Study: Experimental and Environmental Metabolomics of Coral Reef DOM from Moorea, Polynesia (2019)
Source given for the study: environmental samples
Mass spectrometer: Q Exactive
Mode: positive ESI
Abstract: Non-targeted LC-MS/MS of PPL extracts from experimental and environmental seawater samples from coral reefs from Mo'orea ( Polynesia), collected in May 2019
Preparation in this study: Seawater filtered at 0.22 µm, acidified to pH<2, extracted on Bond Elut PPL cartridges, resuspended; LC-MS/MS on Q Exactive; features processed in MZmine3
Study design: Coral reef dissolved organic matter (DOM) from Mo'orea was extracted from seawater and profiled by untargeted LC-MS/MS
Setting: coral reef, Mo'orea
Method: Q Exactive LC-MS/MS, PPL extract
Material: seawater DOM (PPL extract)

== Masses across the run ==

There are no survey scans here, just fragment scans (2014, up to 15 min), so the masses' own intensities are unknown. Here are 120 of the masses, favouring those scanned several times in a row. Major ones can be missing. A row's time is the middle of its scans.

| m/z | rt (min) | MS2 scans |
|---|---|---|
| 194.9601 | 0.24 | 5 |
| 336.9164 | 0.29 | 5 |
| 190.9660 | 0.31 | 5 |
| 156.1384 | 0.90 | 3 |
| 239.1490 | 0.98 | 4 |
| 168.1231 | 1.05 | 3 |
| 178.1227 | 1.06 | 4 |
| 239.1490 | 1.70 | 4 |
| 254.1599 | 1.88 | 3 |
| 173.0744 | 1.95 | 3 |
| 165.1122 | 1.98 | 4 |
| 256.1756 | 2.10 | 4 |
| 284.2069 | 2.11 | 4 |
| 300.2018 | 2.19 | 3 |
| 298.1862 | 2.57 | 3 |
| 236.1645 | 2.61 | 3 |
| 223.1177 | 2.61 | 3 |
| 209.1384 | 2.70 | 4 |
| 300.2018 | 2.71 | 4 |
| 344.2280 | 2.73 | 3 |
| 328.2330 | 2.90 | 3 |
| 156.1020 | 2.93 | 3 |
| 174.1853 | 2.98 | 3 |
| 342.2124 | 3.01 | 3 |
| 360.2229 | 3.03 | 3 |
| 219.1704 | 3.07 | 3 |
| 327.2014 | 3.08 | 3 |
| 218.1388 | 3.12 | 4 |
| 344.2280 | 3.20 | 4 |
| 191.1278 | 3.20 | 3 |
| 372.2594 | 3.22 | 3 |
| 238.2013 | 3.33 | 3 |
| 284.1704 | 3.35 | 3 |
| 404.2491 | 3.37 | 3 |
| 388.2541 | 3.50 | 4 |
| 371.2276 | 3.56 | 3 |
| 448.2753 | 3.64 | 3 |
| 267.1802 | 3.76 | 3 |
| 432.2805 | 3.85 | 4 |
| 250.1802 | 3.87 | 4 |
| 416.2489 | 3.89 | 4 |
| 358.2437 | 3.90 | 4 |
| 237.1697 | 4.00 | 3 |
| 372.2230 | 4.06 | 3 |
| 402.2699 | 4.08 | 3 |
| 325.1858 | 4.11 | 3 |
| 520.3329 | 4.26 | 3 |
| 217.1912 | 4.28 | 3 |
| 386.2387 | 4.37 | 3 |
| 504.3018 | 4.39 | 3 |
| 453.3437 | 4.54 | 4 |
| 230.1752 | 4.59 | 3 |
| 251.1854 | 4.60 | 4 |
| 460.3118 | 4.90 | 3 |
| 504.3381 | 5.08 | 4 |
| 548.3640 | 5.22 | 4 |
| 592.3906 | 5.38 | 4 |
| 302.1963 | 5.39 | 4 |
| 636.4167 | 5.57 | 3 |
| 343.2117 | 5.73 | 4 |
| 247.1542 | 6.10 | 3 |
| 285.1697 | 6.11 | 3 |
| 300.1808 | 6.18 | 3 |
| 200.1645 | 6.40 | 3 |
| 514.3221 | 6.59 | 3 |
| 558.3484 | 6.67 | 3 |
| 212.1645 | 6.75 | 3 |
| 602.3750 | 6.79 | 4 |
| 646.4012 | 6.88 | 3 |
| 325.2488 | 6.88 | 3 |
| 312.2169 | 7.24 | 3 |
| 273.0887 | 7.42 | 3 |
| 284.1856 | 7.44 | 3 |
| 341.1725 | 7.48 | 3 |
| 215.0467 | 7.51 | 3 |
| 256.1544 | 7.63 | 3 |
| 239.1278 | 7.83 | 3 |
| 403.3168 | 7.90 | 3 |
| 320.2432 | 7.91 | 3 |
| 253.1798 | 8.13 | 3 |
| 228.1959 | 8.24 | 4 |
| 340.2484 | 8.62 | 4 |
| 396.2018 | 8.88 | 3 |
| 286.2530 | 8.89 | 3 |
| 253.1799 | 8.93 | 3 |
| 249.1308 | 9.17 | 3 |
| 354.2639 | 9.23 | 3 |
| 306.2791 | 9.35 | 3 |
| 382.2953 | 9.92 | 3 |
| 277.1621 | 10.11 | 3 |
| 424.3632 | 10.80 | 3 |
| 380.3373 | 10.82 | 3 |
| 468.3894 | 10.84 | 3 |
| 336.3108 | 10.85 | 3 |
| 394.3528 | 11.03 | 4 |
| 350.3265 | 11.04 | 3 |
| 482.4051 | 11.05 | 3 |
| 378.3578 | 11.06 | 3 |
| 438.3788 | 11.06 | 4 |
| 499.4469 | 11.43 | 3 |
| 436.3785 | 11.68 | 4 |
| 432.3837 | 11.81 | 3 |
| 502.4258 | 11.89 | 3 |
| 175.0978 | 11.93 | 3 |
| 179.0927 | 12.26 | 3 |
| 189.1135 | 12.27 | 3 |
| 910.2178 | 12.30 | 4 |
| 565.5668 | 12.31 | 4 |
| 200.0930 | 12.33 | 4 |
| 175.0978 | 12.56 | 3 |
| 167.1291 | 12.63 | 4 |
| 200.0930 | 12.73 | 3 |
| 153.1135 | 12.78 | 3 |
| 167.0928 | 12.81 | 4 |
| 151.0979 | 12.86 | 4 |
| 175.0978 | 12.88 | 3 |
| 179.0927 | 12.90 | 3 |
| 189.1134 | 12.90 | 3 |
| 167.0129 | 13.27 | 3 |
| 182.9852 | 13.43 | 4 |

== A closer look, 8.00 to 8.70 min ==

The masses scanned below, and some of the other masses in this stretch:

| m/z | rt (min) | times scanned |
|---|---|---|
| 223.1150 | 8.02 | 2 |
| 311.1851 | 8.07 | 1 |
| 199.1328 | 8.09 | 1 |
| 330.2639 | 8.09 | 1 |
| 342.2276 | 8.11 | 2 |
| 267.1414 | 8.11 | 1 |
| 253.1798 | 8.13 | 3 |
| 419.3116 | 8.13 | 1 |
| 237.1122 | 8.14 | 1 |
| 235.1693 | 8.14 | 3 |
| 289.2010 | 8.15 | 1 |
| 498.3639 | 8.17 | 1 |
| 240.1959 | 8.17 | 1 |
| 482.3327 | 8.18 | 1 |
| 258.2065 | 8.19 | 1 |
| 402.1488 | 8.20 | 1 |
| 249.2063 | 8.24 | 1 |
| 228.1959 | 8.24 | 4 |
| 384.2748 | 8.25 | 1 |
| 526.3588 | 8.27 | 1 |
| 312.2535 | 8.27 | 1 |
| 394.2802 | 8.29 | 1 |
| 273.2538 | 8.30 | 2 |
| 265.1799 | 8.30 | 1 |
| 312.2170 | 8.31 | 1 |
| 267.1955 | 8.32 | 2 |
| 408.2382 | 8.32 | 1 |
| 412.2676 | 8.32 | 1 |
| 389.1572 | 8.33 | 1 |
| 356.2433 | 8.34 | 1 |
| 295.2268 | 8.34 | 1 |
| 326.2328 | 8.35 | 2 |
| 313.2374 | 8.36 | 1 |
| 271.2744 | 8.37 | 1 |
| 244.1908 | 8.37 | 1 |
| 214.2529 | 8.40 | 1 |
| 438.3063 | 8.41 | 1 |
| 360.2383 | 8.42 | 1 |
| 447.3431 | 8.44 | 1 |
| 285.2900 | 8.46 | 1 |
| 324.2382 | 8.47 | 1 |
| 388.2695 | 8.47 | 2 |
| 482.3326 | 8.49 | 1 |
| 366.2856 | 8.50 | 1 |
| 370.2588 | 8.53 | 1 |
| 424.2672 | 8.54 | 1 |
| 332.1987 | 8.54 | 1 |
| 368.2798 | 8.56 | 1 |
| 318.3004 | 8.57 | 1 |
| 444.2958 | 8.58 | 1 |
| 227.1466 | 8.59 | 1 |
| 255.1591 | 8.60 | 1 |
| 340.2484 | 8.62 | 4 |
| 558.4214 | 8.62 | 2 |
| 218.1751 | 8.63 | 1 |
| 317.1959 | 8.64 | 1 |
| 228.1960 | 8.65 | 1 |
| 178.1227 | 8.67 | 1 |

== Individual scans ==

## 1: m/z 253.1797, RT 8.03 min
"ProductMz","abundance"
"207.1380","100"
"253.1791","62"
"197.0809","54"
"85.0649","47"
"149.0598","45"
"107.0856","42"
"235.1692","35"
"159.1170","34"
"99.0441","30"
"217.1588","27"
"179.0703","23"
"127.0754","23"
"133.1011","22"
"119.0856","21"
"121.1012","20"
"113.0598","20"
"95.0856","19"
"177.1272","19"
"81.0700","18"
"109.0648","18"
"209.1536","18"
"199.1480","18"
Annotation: Ion C15H25O3+, likely [M+H]+ of C15H24O3; structure open.
Peak formulas, by exact mass: m/z 81.0700 C6H9+ (loss of C9H16O3); m/z 85.0649 C5H9O+ (loss of C10H16O2); m/z 95.0856 C7H11+ (loss of C8H14O3); m/z 99.0441 C5H7O2+ (loss of C10H18O); m/z 107.0856 C8H11+ (loss of C7H14O3); m/z 109.0648 C7H9O+ (loss of C8H16O2); m/z 113.0598 C6H9O2+ (loss of C9H16O); m/z 119.0856 C9H11+ (loss of C6H14O3); m/z 121.1012 C9H13+ (loss of C6H12O3); m/z 127.0754 C7H11O2+ (loss of C8H14O); m/z 133.1011 C10H13+ (loss of C5H12O3); m/z 159.1170 C12H15+; m/z 177.1272 C12H17O+ (loss of C3H8O2); m/z 199.1480 C15H19+ (loss of 3 H2O); m/z 207.1380 C13H19O2+ (loss of C2H6O); m/z 209.1536 C13H21O2+ (loss of C2H4O); m/z 217.1588 C15H21O+ (loss of 2 H2O); m/z 235.1692 C15H23O2+ (loss of H2O); m/z 253.1791 precursor

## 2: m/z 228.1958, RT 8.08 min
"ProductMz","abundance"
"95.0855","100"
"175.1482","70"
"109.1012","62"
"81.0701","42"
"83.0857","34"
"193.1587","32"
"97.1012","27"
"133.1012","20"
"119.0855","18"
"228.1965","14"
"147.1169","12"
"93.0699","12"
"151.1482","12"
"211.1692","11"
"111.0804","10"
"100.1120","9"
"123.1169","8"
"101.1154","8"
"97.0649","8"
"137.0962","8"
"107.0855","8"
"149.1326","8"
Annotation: The ion is C13H26NO2+.
Peak formulas, by exact mass: m/z 81.0701 C6H9+ (loss of C7H17NO2); m/z 83.0857 C6H11+ (loss of C7H15NO2); m/z 93.0699 C7H9+; m/z 95.0855 C7H11+ (loss of C6H15NO2); m/z 97.0649 C6H9O+ (loss of C7H17NO); m/z 97.1012 C7H13+ (loss of C6H13NO2); m/z 100.1120 C6H14N+ (loss of C7H12O2); m/z 107.0855 C8H11+; m/z 109.1012 C8H13+ (loss of C5H13NO2); m/z 111.0804 C7H11O+ (loss of C6H15NO); m/z 119.0855 C9H11+; m/z 123.1169 C9H15+ (loss of C4H11NO2); m/z 133.1012 C10H13+; m/z 147.1169 C11H15+; m/z 149.1326 C11H17+; m/z 151.1482 C11H19+ (loss of C2H7NO2); m/z 175.1482 C13H19+ (loss of 2 H2O + NH3); m/z 193.1587 C13H21O+ (loss of H2O + NH3); m/z 211.1692 C13H23O2+ (loss of NH3); m/z 228.1965 precursor

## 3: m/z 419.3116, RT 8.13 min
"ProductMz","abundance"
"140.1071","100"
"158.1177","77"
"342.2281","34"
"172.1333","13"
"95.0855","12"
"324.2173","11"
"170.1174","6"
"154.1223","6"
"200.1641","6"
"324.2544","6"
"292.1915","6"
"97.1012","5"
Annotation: Ion C21H43N2O6+, likely [M+H]+ of C21H42N2O6; structure open.
Peak formulas, by exact mass: m/z 95.0855 C7H11+; m/z 97.1012 C7H13+; m/z 140.1071 C8H14NO+; m/z 154.1223 C9H16NO+; m/z 158.1177 C8H16NO2+; m/z 170.1174 C9H16NO2+; m/z 172.1333 C9H18NO2+; m/z 200.1641 C11H22NO2+; m/z 324.2173 C18H30NO4+; m/z 324.2544 C19H34NO3+; m/z 342.2281 C18H32NO5+

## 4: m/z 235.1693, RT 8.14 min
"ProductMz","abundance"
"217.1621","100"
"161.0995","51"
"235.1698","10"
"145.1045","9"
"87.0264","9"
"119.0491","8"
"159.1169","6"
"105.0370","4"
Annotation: Appears at about the same time as scan 1, and the two masses fit one molecule, C15H24O3, as [M+H]+ there and [M+H-H2O]+ here. The ion is then C15H23O2+.

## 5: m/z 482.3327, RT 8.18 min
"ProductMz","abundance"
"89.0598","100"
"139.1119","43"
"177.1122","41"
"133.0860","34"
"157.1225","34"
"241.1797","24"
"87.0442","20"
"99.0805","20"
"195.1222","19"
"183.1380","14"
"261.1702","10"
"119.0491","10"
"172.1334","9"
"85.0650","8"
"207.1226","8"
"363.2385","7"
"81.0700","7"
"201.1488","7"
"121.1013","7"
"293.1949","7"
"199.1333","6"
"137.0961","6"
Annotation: Ion C23H48NO9+, likely [M+NH4]+ of C23H44O9; structure open.
Peak formulas, by exact mass: m/z 81.0700 C6H9+; m/z 85.0650 C5H9O+; m/z 87.0442 C4H7O2+; m/z 89.0598 C4H9O2+; m/z 99.0805 C6H11O+; m/z 119.0491 C8H7O+; m/z 121.1013 C9H13+; m/z 133.0860 C6H13O3+; m/z 137.0961 C9H13O+; m/z 139.1119 C9H15O+; m/z 157.1225 C9H17O2+; m/z 172.1334 C9H18NO2+; m/z 177.1122 C8H17O4+; m/z 183.1380 C11H19O2+; m/z 195.1222 C8H19O5+; m/z 199.1333 C11H19O3+; m/z 201.1488 C11H21O3+; m/z 207.1226 C9H19O5+; m/z 241.1797 C14H25O3+; m/z 261.1702 C13H25O5+; m/z 363.2385 C18H35O7+ (loss of C5H13NO2)

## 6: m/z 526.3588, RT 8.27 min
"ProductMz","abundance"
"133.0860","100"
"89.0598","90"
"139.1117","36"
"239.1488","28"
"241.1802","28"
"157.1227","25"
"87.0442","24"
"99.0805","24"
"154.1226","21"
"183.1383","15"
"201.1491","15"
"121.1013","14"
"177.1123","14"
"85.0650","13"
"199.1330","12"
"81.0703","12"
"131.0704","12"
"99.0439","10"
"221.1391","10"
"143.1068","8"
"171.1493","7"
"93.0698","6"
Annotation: The ion is C25H52NO10+.
Peak formulas, by exact mass: m/z 81.0703 C6H9+; m/z 85.0650 C5H9O+; m/z 87.0442 C4H7O2+; m/z 89.0598 C4H9O2+; m/z 93.0698 C7H9+; m/z 99.0439 C5H7O2+; m/z 99.0805 C6H11O+; m/z 121.1013 C9H13+; m/z 131.0704 C6H11O3+; m/z 133.0860 C6H13O3+; m/z 139.1117 C9H15O+; m/z 143.1068 C8H15O2+; m/z 154.1226 C9H16NO+; m/z 157.1227 C9H17O2+; m/z 177.1123 C8H17O4+; m/z 183.1383 C11H19O2+; m/z 199.1330 C11H19O3+; m/z 201.1491 C11H21O3+; m/z 221.1391 C10H21O5+; m/z 239.1488 C10H23O6+; m/z 241.1802 C14H25O3+

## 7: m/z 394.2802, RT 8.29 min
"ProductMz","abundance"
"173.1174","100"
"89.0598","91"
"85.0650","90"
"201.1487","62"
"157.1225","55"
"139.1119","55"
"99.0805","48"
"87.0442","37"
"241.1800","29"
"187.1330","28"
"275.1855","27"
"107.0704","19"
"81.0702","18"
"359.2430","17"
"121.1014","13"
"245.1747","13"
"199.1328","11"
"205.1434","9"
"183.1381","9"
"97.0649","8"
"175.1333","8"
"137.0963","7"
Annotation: Ion C19H40NO7+, likely [M+NH4]+ of C19H36O7; structure open.
Peak formulas, by exact mass: m/z 81.0702 C6H9+; m/z 85.0650 C5H9O+; m/z 87.0442 C4H7O2+; m/z 89.0598 C4H9O2+; m/z 97.0649 C6H9O+; m/z 99.0805 C6H11O+; m/z 107.0704 C4H11O3+; m/z 121.1014 C9H13+; m/z 137.0963 C9H13O+; m/z 139.1119 C9H15O+; m/z 157.1225 C9H17O2+; m/z 173.1174 C9H17O3+; m/z 175.1333 C9H19O3+; m/z 183.1381 C11H19O2+; m/z 187.1330 C10H19O3+; m/z 199.1328 C11H19O3+; m/z 201.1487 C11H21O3+ (loss of C8H19NO4); m/z 205.1434 C10H21O4+ (loss of C9H19NO3); m/z 245.1747 C13H25O4+ (loss of C6H15NO3); m/z 275.1855 C14H27O5+ (loss of C5H13NO2); m/z 359.2430 C19H35O6+ (loss of H2O + NH3)

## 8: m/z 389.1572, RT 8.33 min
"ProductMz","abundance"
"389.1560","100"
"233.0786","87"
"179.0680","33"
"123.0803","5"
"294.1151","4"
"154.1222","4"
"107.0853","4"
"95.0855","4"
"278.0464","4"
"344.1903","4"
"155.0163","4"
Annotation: Ion C19H26NaO7+, likely [M+Na]+ of C19H26O7; structure open.
Peak formulas, by exact mass: m/z 95.0855 C7H11+; m/z 107.0853 C8H11+; m/z 123.0803 C8H11O+; m/z 179.0680 C8H12NaO3+; m/z 233.0786 C11H14NaO4+ (loss of C8H12O3); m/z 389.1560 precursor

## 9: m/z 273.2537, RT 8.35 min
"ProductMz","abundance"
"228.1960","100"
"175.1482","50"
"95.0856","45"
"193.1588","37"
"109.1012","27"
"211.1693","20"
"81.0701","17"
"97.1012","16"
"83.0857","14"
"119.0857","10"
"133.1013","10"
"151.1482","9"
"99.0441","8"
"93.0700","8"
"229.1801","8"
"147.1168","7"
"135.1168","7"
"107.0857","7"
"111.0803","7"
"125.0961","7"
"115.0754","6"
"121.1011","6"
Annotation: Neutral losses: C2H7N to 228.1960. Low-mass fragments fit 151.1482 C11H19+, 115.0754 C6H11O2+, 109.1012 C8H13+, 97.1012 C7H13+, 95.0856 C7H11+, 83.0857 C6H11+, 81.0701 C6H9+. Ranked ion formulas (unconfirmed): C15H33N2O2+, score 0.17. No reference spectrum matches.

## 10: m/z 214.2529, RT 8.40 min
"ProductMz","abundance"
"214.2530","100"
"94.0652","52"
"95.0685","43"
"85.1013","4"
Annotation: The ion is C14H32N+.

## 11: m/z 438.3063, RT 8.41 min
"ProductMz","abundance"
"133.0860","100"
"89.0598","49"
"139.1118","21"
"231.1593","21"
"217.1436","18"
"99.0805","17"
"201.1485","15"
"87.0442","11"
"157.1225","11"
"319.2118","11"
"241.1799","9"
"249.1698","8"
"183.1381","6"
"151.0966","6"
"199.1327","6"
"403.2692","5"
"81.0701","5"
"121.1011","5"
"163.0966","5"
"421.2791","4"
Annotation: Ion C21H44NO8+, likely [M+NH4]+ of C21H40O8; structure open.
Peak formulas, by exact mass: m/z 81.0701 C6H9+; m/z 87.0442 C4H7O2+; m/z 89.0598 C4H9O2+; m/z 99.0805 C6H11O+; m/z 121.1011 C9H13+; m/z 133.0860 C6H13O3+; m/z 139.1118 C9H15O+; m/z 151.0966 C6H15O4+; m/z 157.1225 C9H17O2+; m/z 163.0966 C7H15O4+; m/z 183.1381 C11H19O2+; m/z 199.1327 C11H19O3+; m/z 201.1485 C11H21O3+; m/z 217.1436 C11H21O4+; m/z 231.1593 C12H23O4+; m/z 249.1698 C12H25O5+ (loss of C9H19NO3); m/z 319.2118 C16H31O6+ (loss of C5H13NO2); m/z 403.2692 C21H39O7+ (loss of H2O + NH3); m/z 421.2791 C21H41O8+ (loss of NH3)

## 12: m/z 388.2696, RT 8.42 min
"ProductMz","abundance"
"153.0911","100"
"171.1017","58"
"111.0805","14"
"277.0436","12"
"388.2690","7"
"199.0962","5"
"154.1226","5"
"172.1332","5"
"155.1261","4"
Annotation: Ion C20H38NO6+, likely [M+NH4]+ of C20H34O6; structure open.
Peak formulas, by exact mass: m/z 111.0805 C7H11O+; m/z 153.0911 C9H13O2+; m/z 154.1226 C9H16NO+; m/z 171.1017 C9H15O3+; m/z 172.1332 C9H18NO2+; m/z 199.0962 C10H15O4+ (loss of C10H23NO2); m/z 388.2690 precursor

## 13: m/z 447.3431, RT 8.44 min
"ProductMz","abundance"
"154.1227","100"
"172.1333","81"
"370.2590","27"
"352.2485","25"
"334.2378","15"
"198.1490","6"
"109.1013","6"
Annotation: Ranked ion formulas (unconfirmed): C23H47N2O6+, score 0.72. Under C23H47N2O6+: assigned product ions: 370.2590 C20H36NO5+, 352.2485 C20H34NO4+, 334.2378 C20H32NO3+, 198.1490 C11H20NO2+, 172.1333 C9H18NO2+, 154.1227 C9H16NO+, 109.1013 C8H13+. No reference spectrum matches.

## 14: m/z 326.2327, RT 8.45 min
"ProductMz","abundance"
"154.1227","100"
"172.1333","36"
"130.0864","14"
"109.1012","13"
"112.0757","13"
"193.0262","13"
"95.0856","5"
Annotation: Ion C18H32NO4+, likely [M+H]+ of C18H31NO4; structure open.
Peak formulas, by exact mass: m/z 95.0856 C7H11+; m/z 109.1012 C8H13+; m/z 112.0757 C6H10NO+; m/z 130.0864 C6H12NO2+ (loss of C12H20O2); m/z 154.1227 C9H16NO+ (loss of C9H16O3); m/z 172.1333 C9H18NO2+ (loss of C9H14O2)

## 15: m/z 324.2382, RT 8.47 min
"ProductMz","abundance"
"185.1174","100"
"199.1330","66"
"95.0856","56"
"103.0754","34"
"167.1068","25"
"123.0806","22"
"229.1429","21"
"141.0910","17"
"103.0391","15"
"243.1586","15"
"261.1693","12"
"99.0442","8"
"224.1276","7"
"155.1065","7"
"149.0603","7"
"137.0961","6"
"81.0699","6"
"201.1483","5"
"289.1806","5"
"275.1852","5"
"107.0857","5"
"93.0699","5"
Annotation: Ion C15H34NO6+, likely [M+NH4]+ of C15H30O6; structure open.
Peak formulas, by exact mass: m/z 81.0699 C6H9+; m/z 93.0699 C7H9+; m/z 95.0856 C7H11+; m/z 99.0442 C5H7O2+; m/z 103.0391 C4H7O3+; m/z 103.0754 C5H11O2+; m/z 107.0857 C8H11+; m/z 123.0806 C8H11O+; m/z 137.0961 C9H13O+; m/z 141.0910 C8H13O2+; m/z 149.0603 C9H9O2+; m/z 155.1065 C9H15O2+; m/z 167.1068 C10H15O2+; m/z 229.1429 C12H21O4+; m/z 243.1586 C13H23O4+; m/z 261.1693 C13H25O5+; m/z 275.1852 C14H27O5+

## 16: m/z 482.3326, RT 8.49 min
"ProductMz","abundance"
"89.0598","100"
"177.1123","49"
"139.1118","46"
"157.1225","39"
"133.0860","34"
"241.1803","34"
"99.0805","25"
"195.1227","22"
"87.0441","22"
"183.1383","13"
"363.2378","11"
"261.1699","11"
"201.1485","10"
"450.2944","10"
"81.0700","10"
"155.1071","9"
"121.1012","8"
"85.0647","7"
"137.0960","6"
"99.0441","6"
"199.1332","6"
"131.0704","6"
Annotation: Ion C23H48NO9+, likely [M+NH4]+ of C23H44O9; structure open.
Peak formulas, by exact mass: m/z 81.0700 C6H9+; m/z 85.0647 C5H9O+; m/z 87.0441 C4H7O2+; m/z 89.0598 C4H9O2+; m/z 99.0441 C5H7O2+; m/z 99.0805 C6H11O+; m/z 121.1012 C9H13+; m/z 131.0704 C6H11O3+; m/z 133.0860 C6H13O3+; m/z 137.0960 C9H13O+; m/z 139.1118 C9H15O+; m/z 155.1071 C9H15O2+; m/z 157.1225 C9H17O2+; m/z 177.1123 C8H17O4+; m/z 183.1383 C11H19O2+; m/z 195.1227 C8H19O5+; m/z 199.1332 C11H19O3+; m/z 201.1485 C11H21O3+; m/z 241.1803 C14H25O3+; m/z 261.1699 C13H25O5+; m/z 363.2378 C18H35O7+ (loss of C5H13NO2)

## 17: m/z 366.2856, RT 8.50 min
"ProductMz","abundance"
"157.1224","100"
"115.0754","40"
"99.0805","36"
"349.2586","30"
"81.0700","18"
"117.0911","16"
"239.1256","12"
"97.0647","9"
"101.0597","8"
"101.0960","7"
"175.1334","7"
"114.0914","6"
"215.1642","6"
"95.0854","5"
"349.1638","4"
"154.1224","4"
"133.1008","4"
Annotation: Neutral losses: NH3 to 349.2586. Ranked ion formulas (unconfirmed): C18H40NO6+, score 0.78. Under C18H40NO6+: assigned ions: 349.2586 C18H37O6+, 175.1334 C9H19O3+, 157.1224 C9H17O2+, 154.1224 C9H16NO+, 133.1008 C10H13+, 117.0911 C6H13O2+, 115.0754 C6H11O2+, 101.0960 C6H13O+, 101.0597 C5H9O2+, 99.0805 C6H11O+, 97.0647 C6H9O+, 95.0854 C7H11+, 81.0700 C6H9+. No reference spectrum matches.

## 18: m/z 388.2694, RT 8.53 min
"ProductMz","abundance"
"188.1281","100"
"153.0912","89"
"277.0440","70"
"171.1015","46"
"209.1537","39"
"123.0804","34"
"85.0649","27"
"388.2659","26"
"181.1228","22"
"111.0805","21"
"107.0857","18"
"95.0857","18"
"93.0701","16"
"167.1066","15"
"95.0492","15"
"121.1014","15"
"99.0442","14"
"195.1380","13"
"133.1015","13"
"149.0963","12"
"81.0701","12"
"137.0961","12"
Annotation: Best ion formula, uncertain: C20H38NO6+.
Peak formulas, by exact mass: m/z 81.0701 C6H9+; m/z 85.0649 C5H9O+; m/z 93.0701 C7H9+; m/z 95.0492 C6H7O+; m/z 95.0857 C7H11+; m/z 99.0442 C5H7O2+; m/z 107.0857 C8H11+; m/z 111.0805 C7H11O+; m/z 121.1014 C9H13+; m/z 123.0804 C8H11O+; m/z 133.1015 C10H13+; m/z 137.0961 C9H13O+; m/z 149.0963 C10H13O+; m/z 153.0912 C9H13O2+; m/z 167.1066 C10H15O2+; m/z 171.1015 C9H15O3+; m/z 181.1228 C11H17O2+; m/z 188.1281 C9H18NO3+; m/z 195.1380 C12H19O2+ (loss of C8H19NO4); m/z 209.1537 C13H21O2+ (loss of C7H17NO4); m/z 388.2659 precursor

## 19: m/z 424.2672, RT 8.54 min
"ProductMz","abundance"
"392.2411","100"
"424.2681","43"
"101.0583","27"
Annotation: Ion C21H39NNaO6+, likely [M+Na]+ of C21H39NO6; structure open.
Peak formulas, by exact mass: m/z 392.2411 C20H35NNaO5+ (loss of CH4O); m/z 424.2681 precursor

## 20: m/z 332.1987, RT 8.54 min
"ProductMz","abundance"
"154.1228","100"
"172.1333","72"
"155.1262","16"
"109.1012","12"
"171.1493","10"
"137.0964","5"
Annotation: Low-mass fragments fit 172.1333 C9H18NO2+, 171.1493 C9H19N2O+, 154.1228 C9H16NO+, 109.1012 C8H13+. Ranked ion formulas (unconfirmed): C16H31NO4P+, score 0.08. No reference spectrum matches.

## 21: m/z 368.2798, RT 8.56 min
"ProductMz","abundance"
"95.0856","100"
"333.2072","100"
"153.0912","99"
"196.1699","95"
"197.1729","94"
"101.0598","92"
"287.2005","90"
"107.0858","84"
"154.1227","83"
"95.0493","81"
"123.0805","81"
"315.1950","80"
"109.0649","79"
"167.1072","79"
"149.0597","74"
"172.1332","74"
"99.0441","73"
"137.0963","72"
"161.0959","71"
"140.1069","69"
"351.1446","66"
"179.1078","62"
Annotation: Best ion formula, uncertain: C21H38NO4+.
Peak formulas, by exact mass: m/z 95.0493 C6H7O+; m/z 95.0856 C7H11+; m/z 99.0441 C5H7O2+; m/z 101.0598 C5H9O2+; m/z 107.0858 C8H11+; m/z 109.0649 C7H9O+; m/z 123.0805 C8H11O+; m/z 137.0963 C9H13O+; m/z 140.1069 C8H14NO+; m/z 149.0597 C9H9O2+; m/z 153.0912 C9H13O2+; m/z 154.1227 C9H16NO+; m/z 161.0959 C11H13O+; m/z 167.1072 C10H15O2+; m/z 172.1332 C9H18NO2+ (loss of C12H20O2); m/z 196.1699 C12H22NO+ (loss of C9H16O3); m/z 287.2005 C19H27O2+

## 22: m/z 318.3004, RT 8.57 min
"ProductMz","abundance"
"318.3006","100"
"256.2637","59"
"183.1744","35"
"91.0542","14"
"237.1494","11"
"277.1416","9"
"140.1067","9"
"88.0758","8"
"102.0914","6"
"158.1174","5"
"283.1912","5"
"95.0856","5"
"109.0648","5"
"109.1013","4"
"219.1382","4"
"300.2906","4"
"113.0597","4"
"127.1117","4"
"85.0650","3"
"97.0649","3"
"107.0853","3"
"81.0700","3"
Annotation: The ion is C18H40NO3+.
Peak formulas, by exact mass: m/z 81.0700 C6H9+; m/z 85.0650 C5H9O+; m/z 91.0542 C7H7+; m/z 95.0856 C7H11+; m/z 97.0649 C6H9O+; m/z 107.0853 C8H11+; m/z 109.0648 C7H9O+; m/z 109.1013 C8H13+; m/z 113.0597 C6H9O2+; m/z 127.1117 C8H15O+; m/z 158.1174 C8H16NO2+; m/z 256.2637 C16H34NO+ (loss of C2H6O2); m/z 300.2906 C18H38NO2+ (loss of H2O); m/z 318.3006 precursor

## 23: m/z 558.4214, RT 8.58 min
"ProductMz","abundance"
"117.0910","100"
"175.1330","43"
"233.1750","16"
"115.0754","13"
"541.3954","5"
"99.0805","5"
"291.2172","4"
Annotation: [M+NH4]+ of C27H56O10; best candidate, uncertain: PPG (9), CC(O)COC(C)COC(C)COC(C)COC(C)COC(C)COC(C)COC(C)COC(C)CO. Class: Organooxygen compounds.
Candidates for C27H56O10 [M+NH4]+, with the chance of each: PPG (9), CC(O)COC(C)COC(C)COC(C)COC(C)COC(C)COC(C)COC(C)COC(C)CO (0.67); none of these (0.33)
Peak formulas, by exact mass: m/z 99.0805 C6H11O+; m/z 115.0754 C6H11O2+; m/z 117.0910 C6H13O2+; m/z 175.1330 C9H19O3+; m/z 233.1750 C12H25O4+; m/z 291.2172 C15H31O5+; m/z 541.3954 C27H57O10+ (loss of NH3)

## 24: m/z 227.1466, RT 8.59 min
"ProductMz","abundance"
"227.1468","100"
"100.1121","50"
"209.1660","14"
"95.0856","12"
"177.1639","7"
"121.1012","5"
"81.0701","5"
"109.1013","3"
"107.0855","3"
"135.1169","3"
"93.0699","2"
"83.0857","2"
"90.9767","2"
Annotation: The ion is C13H23OS+. This scan alone may not settle the call.

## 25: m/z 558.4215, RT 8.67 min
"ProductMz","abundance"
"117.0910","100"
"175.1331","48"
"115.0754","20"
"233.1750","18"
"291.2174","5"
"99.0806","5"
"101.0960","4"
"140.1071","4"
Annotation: [M+NH4]+ of C27H56O10; best candidate, uncertain: PPG (9), CC(O)COC(C)COC(C)COC(C)COC(C)COC(C)COC(C)COC(C)COC(C)CO. Class: Organooxygen compounds.
Candidates for C27H56O10 [M+NH4]+, with the chance of each: PPG (9), CC(O)COC(C)COC(C)COC(C)COC(C)COC(C)COC(C)COC(C)COC(C)CO (0.67); none of these (0.33)
Peak formulas, by exact mass: m/z 99.0806 C6H11O+; m/z 101.0960 C6H13O+; m/z 115.0754 C6H11O2+; m/z 117.0910 C6H13O2+; m/z 175.1331 C9H19O3+; m/z 233.1750 C12H25O4+; m/z 291.2174 C15H31O5+

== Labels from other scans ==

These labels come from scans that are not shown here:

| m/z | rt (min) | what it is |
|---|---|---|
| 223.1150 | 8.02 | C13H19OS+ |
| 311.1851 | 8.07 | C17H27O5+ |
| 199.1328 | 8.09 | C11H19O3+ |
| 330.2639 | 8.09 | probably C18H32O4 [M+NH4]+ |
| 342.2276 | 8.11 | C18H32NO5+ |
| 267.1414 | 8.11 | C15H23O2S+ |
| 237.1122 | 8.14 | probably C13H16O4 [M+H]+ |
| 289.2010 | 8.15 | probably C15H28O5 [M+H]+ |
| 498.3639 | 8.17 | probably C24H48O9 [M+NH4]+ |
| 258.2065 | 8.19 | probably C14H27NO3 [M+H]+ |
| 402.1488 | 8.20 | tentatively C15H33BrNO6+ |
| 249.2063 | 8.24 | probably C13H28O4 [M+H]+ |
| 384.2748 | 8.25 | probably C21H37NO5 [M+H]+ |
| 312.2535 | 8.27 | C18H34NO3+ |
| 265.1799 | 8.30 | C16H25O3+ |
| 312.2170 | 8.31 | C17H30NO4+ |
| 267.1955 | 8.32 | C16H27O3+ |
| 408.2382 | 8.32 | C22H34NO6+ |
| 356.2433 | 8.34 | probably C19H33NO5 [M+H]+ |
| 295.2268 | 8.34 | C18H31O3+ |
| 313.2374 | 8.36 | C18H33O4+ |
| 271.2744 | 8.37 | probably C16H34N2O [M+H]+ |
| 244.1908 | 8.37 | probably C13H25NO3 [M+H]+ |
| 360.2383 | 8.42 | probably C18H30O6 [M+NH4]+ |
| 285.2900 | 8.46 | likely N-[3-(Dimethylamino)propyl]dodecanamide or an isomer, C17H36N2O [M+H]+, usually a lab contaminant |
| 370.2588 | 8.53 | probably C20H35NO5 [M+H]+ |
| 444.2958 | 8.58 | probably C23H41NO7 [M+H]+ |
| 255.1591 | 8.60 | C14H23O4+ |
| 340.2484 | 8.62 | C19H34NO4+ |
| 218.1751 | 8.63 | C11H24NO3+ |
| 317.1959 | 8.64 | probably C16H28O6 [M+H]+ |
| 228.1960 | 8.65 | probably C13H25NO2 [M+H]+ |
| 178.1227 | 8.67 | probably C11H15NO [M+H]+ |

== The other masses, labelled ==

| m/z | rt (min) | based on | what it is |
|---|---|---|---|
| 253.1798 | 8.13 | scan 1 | probably C15H24O3 [M+H]+ |
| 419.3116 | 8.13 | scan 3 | probably C21H42N2O6 [M+H]+ |
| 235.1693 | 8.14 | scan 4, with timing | probably [M+H-H2O]+ of the molecule that gives 253.1798 (C15H24O3) |
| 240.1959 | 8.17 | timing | probably [M+H-H2O]+ of the molecule that gives 258.2065 (C14H27NO3) |
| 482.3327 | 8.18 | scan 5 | probably C23H44O9 [M+NH4]+ |
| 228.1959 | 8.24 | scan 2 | C13H26NO2+ |
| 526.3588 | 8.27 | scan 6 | C25H52NO10+ |
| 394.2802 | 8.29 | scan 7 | probably C19H36O7 [M+NH4]+ |
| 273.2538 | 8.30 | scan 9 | unlabelled |
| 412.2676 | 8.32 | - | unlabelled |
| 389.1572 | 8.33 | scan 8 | probably C19H26O7 [M+Na]+ |
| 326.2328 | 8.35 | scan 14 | probably C18H31NO4 [M+H]+ |
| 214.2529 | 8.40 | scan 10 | probably C14H32N+ |
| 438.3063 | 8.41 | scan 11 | probably C21H40O8 [M+NH4]+ |
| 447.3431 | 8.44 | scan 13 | unlabelled |
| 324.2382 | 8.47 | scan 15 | probably C15H30O6 [M+NH4]+ |
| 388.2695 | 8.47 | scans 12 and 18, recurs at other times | probably C20H34O6 [M+NH4]+ (perhaps background, or a peak's tail) |
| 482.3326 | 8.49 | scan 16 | probably C23H44O9 [M+NH4]+ |
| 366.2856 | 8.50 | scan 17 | unlabelled |
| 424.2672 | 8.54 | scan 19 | probably C21H39NO6 [M+Na]+ |
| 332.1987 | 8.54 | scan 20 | unlabelled |
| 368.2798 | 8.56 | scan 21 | tentatively C21H38NO4+ |
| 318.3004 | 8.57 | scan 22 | C18H40NO3+ |
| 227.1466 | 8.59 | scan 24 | probably C13H23OS+ |
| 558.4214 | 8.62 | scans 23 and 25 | tentatively PPG (9), C27H56O10 [M+NH4]+, usually a lab contaminant |

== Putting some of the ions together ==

- At 8.13 min, 2 masses probably come from one molecule, C15H24O3: 253.1798 [M+H]+ and 235.1693 [M+H-H2O]+.
- At 8.19 min, 2 masses probably come from one molecule, C14H27NO3: 258.2065 [M+H]+ and 240.1959 [M+H-H2O]+.